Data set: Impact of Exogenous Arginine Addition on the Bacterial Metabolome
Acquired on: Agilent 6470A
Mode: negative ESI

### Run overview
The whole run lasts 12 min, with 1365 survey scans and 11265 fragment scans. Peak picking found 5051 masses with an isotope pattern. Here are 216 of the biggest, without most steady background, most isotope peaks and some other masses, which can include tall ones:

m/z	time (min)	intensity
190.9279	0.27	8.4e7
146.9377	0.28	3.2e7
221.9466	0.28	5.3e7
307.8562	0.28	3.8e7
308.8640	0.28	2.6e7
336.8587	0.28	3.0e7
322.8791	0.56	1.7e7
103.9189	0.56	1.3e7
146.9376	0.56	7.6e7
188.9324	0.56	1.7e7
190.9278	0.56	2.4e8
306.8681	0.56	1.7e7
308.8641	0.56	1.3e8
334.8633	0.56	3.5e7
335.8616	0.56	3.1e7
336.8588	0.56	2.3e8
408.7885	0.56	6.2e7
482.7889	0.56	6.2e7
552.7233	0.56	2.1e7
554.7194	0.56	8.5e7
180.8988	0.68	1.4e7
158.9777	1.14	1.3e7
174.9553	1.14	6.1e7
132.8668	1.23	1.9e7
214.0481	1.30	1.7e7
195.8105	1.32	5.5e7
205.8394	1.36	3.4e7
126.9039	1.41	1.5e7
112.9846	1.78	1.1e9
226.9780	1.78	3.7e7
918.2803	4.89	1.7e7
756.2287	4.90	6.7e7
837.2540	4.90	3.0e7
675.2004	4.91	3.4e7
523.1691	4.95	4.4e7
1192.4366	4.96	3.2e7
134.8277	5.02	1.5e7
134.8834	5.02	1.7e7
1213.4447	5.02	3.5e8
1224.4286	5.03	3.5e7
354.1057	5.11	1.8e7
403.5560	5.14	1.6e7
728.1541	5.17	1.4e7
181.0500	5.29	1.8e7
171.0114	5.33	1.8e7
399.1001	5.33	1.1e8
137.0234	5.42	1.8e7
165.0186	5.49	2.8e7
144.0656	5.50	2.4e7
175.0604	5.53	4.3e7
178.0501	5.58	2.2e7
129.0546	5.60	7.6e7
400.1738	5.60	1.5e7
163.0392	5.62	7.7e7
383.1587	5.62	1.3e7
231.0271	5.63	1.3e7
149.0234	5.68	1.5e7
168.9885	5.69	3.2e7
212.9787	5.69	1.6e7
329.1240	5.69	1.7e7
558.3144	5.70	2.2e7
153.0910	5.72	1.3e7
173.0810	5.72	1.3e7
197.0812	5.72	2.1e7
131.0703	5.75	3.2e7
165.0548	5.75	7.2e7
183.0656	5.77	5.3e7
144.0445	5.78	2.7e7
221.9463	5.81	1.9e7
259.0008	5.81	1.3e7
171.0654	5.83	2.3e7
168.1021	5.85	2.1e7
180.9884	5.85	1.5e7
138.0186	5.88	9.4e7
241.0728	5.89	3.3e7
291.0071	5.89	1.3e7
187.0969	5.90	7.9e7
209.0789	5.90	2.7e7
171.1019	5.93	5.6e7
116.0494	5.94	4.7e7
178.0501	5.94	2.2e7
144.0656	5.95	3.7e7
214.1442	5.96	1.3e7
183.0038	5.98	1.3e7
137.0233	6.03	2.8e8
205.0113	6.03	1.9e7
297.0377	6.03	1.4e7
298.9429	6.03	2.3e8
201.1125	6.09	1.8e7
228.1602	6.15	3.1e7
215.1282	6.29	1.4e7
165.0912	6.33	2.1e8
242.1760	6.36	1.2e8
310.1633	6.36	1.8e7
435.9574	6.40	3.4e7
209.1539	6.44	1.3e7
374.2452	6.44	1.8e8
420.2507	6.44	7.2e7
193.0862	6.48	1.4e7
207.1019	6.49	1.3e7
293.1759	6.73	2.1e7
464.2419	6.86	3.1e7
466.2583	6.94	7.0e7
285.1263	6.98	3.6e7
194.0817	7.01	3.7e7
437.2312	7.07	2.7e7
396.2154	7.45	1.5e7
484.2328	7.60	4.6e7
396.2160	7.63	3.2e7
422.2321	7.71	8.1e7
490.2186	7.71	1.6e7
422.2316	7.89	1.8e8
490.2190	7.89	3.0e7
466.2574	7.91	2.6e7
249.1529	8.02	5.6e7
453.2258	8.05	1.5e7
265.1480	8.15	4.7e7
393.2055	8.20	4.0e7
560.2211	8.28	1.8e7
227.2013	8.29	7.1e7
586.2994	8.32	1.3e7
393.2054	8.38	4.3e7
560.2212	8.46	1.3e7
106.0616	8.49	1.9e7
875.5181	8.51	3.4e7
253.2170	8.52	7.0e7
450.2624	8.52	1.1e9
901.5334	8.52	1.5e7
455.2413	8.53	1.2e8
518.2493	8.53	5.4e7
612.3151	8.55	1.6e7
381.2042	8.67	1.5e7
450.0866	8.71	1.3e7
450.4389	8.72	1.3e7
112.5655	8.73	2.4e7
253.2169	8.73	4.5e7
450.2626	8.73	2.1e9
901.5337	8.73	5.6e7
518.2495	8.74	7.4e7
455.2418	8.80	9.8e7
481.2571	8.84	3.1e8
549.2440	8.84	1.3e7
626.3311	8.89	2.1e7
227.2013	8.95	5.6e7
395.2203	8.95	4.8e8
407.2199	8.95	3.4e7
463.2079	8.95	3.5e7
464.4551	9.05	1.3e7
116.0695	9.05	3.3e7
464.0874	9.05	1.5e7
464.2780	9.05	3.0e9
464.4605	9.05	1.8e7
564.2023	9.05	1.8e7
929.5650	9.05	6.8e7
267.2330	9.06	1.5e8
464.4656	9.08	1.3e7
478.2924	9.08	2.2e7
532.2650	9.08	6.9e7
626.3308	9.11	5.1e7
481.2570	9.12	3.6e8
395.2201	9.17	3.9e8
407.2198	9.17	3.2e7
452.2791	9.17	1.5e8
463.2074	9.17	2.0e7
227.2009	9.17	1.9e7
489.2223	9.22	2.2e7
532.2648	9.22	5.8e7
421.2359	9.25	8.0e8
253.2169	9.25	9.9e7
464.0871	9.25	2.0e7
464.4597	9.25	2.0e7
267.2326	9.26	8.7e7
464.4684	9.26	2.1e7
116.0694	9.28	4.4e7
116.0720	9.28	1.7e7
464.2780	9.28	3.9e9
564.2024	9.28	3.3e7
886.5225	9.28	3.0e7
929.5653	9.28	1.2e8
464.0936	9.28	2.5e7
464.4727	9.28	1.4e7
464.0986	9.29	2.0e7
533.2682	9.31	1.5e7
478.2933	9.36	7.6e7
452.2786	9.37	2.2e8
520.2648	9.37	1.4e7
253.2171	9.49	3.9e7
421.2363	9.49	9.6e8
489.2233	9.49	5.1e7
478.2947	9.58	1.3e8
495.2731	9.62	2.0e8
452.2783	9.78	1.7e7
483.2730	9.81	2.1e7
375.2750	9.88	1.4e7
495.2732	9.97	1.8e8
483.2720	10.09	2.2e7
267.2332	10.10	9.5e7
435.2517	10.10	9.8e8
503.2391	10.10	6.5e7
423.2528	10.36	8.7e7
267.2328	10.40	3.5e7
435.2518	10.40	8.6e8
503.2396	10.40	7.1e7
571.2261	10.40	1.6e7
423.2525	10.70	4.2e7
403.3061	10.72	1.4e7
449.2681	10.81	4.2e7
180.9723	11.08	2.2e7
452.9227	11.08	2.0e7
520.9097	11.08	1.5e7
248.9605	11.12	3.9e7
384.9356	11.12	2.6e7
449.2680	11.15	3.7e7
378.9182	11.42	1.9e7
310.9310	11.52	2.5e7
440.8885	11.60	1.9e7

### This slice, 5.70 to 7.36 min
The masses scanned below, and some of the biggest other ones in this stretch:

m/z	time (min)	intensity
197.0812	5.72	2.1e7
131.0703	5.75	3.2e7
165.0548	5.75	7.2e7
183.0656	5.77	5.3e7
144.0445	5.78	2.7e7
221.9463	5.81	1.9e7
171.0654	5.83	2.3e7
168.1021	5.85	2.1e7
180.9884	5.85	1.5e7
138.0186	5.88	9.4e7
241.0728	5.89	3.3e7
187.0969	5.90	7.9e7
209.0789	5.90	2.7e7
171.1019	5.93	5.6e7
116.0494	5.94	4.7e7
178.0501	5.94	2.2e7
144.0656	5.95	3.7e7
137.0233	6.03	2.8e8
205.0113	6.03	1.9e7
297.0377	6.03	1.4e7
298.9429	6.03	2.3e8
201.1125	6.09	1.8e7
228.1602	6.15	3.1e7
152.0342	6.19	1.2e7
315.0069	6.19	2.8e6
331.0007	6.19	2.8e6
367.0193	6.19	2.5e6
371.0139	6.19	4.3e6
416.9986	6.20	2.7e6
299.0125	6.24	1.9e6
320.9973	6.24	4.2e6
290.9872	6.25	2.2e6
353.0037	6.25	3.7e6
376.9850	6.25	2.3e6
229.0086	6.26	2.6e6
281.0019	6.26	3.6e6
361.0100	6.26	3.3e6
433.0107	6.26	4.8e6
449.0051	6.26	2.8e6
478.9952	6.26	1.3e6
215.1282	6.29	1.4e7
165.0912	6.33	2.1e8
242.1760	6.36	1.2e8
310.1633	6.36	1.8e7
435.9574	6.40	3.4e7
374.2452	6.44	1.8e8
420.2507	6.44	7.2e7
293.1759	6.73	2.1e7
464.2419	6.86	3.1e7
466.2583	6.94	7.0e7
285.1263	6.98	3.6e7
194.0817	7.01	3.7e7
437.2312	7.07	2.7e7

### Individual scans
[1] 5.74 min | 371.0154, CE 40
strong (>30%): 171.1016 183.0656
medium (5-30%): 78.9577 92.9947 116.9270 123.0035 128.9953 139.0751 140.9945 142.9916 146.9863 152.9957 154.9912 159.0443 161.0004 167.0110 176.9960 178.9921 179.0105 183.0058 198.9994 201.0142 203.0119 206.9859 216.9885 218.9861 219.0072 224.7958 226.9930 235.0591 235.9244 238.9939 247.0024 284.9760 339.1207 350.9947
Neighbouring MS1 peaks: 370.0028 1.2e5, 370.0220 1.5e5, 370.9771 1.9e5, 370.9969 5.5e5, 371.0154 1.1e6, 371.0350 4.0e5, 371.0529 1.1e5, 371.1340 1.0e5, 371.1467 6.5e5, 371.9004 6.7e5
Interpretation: Ranked ion formulas (unconfirmed): C8H13N4O9P2- 0.31. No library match. The spectrum may be mixed.

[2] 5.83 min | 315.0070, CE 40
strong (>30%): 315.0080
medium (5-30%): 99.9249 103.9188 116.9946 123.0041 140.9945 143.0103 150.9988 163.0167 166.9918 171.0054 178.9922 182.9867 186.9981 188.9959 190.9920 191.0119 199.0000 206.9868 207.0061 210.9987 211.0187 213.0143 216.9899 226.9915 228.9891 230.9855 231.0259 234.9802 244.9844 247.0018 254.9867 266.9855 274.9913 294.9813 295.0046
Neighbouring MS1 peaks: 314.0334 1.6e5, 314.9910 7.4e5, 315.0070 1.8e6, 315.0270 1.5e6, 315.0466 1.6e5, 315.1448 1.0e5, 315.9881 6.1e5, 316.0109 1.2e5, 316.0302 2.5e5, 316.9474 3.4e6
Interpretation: Mass differences fit C2H4O2 to 254.9867. No formula scored well. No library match. The spectrum may be mixed.

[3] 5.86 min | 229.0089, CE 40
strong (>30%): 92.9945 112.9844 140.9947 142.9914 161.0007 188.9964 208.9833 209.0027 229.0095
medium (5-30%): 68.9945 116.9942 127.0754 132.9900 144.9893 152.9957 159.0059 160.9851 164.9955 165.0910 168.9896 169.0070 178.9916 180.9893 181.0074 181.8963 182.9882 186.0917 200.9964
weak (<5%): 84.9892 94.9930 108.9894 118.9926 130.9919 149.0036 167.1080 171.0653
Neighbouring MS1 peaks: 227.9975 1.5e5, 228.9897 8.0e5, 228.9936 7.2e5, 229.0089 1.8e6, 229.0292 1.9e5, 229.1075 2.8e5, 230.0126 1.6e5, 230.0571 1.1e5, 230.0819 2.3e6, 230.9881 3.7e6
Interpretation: Composition C7H5N2O7-; not identified further. Another ion of the same compound would help confirm this. The spectrum may be mixed.

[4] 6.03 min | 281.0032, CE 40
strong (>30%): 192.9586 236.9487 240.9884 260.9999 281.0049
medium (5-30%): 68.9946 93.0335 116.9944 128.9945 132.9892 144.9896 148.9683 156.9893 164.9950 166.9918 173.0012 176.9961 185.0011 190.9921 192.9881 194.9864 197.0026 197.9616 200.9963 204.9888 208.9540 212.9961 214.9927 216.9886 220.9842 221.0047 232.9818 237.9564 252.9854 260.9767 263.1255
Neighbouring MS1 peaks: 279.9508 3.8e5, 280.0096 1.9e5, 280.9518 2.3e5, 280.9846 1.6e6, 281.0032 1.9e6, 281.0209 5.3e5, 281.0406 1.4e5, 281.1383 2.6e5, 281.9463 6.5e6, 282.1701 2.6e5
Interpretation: Best ion formula, uncertain: C8H4F7O3-. Another ion of the same compound would help confirm this. The spectrum may be mixed.

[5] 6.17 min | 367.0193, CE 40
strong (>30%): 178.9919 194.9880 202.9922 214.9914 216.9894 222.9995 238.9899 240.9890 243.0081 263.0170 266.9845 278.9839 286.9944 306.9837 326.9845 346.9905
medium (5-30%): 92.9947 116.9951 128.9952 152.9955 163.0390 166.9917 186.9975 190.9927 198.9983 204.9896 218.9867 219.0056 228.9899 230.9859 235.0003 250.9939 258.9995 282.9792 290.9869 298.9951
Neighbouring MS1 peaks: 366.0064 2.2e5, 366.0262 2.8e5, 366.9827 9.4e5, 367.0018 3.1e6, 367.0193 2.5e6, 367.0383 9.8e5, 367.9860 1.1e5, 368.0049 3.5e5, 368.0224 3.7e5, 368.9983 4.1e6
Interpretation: Ranked ion formulas (unconfirmed): C12H16ClN2O5S2- 0.11. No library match. The spectrum may be mixed.

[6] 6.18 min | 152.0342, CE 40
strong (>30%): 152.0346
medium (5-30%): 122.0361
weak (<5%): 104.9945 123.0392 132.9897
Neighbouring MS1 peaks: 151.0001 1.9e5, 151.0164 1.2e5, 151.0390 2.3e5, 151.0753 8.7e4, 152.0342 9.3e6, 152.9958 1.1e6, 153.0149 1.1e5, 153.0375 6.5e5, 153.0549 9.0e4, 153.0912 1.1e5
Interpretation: Likely formula C7H7NO3 ([M-H]-, ion C7H6NO3-).

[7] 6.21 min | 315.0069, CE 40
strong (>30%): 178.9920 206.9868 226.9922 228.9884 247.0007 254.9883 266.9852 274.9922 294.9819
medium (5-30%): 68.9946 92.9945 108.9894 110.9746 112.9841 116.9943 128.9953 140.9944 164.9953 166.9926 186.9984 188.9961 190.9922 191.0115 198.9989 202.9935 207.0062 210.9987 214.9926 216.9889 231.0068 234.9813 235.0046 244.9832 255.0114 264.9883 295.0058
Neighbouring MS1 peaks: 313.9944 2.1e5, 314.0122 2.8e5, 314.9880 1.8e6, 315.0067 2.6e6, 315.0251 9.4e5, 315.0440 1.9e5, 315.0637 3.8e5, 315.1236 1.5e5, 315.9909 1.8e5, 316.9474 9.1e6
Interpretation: Reads as cobalt adduct ion (CoC7H16N2O6S-). Confidence 0.58. The spectrum may be mixed.

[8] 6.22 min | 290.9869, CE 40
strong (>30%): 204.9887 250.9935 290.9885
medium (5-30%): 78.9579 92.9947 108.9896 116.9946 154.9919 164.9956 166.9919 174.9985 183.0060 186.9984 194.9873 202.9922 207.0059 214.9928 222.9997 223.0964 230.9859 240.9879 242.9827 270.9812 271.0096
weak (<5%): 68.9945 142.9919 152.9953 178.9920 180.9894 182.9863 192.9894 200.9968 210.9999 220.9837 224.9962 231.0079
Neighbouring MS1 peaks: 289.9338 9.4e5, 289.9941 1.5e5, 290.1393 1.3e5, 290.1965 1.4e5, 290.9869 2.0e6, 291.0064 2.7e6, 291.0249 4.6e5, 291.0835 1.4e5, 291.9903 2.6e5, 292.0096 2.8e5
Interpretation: Best ion formula, uncertain: C12HF6O2-. Another ion of the same compound would help confirm this. Confidence 0.65. The spectrum may be mixed.
Assigned peaks:
  m/z 116.9946 C5F3-
  m/z 200.9968 C9HF4O- (C3F2O lost)
  m/z 290.9885 C12HF6O2- (precursor)

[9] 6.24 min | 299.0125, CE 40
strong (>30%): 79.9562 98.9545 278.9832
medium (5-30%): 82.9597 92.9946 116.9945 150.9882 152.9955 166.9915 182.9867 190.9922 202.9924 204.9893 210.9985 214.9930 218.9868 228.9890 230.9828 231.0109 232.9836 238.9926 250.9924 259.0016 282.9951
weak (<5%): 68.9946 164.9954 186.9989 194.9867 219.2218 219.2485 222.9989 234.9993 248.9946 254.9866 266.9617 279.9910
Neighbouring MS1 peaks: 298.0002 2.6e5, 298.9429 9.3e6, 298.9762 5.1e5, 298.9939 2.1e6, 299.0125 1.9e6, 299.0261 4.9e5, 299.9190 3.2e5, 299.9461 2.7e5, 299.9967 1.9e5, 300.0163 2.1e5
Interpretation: Likely inorganic or metal-containing ion. This scan alone may not settle the call. Confidence 0.78. The spectrum may be mixed.

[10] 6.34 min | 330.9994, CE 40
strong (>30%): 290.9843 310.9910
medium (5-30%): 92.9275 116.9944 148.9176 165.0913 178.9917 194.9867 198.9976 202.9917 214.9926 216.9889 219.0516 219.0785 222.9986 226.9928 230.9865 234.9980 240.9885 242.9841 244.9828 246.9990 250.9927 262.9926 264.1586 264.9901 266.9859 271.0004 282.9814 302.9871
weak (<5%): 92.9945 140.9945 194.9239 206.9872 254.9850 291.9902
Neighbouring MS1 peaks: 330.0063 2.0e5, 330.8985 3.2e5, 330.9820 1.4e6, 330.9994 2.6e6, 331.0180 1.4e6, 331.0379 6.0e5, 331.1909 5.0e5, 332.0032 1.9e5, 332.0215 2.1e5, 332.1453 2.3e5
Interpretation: Likely metal adduct ion. Confidence 0.56. The spectrum may be mixed.

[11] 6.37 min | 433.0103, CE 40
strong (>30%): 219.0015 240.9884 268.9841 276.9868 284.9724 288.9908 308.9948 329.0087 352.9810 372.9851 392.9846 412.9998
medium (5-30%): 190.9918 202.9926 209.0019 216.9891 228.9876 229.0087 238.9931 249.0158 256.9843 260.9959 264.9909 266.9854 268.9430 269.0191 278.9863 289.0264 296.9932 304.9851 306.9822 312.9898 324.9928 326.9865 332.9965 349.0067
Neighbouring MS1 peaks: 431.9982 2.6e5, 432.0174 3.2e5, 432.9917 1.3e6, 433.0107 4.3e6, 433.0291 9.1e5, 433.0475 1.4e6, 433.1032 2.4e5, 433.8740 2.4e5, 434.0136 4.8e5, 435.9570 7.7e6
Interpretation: Likely metal adduct ion. Confidence 0.56.

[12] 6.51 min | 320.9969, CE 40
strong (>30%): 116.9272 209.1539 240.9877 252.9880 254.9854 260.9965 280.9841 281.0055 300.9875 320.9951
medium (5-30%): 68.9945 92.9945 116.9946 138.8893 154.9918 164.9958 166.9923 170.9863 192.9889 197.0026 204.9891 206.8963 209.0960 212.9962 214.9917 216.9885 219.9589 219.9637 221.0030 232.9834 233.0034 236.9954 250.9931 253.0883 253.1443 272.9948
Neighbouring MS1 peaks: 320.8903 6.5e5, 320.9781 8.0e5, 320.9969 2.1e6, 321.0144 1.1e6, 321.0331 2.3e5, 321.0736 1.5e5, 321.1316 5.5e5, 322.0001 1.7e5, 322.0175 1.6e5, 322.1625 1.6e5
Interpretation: Likely metal adduct ion. Confidence 0.61. The spectrum may be mixed.

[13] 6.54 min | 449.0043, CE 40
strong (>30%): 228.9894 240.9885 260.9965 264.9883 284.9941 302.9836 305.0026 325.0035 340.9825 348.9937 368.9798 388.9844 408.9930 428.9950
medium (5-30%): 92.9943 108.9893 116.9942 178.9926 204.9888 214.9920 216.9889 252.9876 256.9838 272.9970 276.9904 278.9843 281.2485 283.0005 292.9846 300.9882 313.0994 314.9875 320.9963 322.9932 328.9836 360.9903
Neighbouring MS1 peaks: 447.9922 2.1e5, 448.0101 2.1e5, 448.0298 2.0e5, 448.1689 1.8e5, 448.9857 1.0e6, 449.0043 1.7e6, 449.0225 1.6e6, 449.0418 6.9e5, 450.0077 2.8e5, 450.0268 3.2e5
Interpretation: Mass differences fit HF to 428.9950, C2H4O2 to 388.9844. No formula scored well. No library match. The spectrum may be mixed.

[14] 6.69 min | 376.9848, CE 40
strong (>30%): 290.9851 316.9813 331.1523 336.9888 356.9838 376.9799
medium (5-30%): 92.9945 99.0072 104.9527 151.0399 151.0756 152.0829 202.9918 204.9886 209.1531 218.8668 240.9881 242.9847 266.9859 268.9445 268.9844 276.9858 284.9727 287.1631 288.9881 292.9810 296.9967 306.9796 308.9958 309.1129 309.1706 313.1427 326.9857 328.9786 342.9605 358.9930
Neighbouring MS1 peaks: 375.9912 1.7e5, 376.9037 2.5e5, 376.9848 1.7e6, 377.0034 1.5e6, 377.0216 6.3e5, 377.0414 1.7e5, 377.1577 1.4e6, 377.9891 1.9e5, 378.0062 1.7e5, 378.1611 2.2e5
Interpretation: Mass differences fit C3H2O3 to 290.9851. No formula scored well. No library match. The spectrum may be mixed.

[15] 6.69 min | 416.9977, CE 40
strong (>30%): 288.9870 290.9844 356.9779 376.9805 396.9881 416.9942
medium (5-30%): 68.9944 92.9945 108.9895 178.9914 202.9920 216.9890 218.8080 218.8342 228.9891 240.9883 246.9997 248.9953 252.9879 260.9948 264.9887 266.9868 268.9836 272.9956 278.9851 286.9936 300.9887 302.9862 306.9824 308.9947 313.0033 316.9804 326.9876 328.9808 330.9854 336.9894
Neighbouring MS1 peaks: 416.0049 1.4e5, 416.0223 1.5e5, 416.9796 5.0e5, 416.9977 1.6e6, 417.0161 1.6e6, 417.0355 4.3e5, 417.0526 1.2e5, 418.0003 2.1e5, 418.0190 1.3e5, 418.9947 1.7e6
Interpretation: Mass differences fit HF to 396.9881, C2H4O2 to 356.9779. No formula scored well. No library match. The spectrum may be mixed.

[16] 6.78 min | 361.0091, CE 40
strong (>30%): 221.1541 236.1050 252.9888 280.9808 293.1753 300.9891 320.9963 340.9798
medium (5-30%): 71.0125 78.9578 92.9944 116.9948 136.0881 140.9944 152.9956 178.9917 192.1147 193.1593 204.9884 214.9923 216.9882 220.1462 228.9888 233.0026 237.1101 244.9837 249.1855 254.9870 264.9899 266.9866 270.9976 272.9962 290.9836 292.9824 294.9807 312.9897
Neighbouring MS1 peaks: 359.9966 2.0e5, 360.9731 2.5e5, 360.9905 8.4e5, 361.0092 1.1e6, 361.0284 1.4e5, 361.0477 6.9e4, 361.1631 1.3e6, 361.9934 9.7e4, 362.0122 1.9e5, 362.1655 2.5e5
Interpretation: Mass differences fit C2H4O2 to 300.9891. No formula scored well. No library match. The spectrum may be mixed.

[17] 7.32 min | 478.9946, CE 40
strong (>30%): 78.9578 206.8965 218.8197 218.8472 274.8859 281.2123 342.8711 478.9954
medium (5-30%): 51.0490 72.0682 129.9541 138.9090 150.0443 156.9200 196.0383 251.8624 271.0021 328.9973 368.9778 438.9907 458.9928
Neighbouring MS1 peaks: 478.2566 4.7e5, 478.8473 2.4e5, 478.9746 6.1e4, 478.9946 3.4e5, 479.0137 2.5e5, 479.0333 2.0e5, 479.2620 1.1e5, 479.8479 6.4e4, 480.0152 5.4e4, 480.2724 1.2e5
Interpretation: Likely inorganic or metal-containing ion. Confidence 0.65. The spectrum may be mixed.

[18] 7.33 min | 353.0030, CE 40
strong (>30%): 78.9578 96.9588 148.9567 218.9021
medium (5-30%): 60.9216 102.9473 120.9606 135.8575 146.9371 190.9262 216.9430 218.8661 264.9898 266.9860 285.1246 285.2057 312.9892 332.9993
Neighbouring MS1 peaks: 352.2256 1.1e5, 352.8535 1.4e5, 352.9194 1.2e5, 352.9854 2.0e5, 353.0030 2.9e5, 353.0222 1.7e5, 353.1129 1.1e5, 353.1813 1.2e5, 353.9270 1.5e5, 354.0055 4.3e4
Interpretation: Likely inorganic or metal-containing ion. Confidence 0.80. The spectrum may be mixed.

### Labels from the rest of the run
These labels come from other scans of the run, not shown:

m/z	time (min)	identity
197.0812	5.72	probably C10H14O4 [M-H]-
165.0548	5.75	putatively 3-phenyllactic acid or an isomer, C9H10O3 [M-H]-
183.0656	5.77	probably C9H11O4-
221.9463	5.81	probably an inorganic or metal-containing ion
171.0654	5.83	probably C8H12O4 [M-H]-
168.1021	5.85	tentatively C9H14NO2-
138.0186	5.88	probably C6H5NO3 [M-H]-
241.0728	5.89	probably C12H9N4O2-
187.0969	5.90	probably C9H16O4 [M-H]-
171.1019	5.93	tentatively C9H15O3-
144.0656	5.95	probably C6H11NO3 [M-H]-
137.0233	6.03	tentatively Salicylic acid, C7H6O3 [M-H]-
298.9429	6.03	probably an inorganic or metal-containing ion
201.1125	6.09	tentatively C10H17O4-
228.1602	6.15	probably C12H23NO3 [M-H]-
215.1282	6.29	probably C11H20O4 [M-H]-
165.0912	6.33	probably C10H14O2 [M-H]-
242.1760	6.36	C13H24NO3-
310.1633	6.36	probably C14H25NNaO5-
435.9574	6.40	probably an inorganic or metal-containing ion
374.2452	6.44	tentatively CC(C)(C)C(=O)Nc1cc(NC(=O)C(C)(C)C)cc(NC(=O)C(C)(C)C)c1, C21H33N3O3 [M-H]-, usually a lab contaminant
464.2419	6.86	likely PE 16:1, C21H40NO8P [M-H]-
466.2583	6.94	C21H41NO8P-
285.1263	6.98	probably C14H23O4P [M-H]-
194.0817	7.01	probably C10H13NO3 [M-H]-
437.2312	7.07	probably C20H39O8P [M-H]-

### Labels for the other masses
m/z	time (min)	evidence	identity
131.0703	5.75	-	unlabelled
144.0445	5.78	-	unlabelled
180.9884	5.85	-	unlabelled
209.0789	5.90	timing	probably [M+Na-2H]- of the molecule that gives 187.0969 (C9H16O4)
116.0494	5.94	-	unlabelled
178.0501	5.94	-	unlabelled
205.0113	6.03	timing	probably [M-H+HCOONa]- of the molecule that gives 137.0233 (tentatively Salicylic acid)
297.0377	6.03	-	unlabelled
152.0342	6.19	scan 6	probably C7H7NO3 [M-H]-
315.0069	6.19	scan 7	probably a cobalt adduct ion
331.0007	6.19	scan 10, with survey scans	probably an isotope peak of 329.0031
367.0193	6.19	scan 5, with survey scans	probably an isotope peak of 365.0233
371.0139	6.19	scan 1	unlabelled
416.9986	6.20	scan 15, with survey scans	probably an isotope peak of 415.0010
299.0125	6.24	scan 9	probably an inorganic or metal-containing ion
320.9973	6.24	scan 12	probably a metal adduct ion
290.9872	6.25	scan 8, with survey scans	probably an isotope peak of 288.9910, and not the ion that its scan alone suggests
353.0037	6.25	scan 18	probably an inorganic or metal-containing ion
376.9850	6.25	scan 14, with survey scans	probably an isotope peak of 374.9886
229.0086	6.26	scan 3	probably C7H5N2O7- (the spectrum may be mixed)
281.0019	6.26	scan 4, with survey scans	probably an isotope peak of 279.0060, and not the ion that its scan alone suggests
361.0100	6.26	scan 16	unlabelled
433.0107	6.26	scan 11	probably a metal adduct ion
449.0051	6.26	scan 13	unlabelled
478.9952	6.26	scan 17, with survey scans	probably an isotope peak of 476.9985
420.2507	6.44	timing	probably [M+HCOO]- of the molecule that gives 374.2452 (C21H33N3O3), usually a lab contaminant
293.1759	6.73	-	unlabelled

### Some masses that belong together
- At 5.90 min, 2 masses probably come from one molecule, C9H16O4: 187.0969 [M-H]- and 209.0789 [M+Na-2H]-.
- At 6.03 min, 2 masses probably come from one molecule, tentatively Salicylic acid (C7H6O3): 137.0233 [M-H]- and 205.0113 [M-H+HCOONa]-.
- At 6.44 min, 2 masses probably come from one molecule, tentatively CC(C)(C)C(=O)Nc1cc(NC(=O)C(C)(C)C)cc(NC(=O)C(C)(C)C)c1 (C21H33N3O3), usually a lab contaminant: 374.2452 [M-H]- and 420.2507 [M+HCOO]-.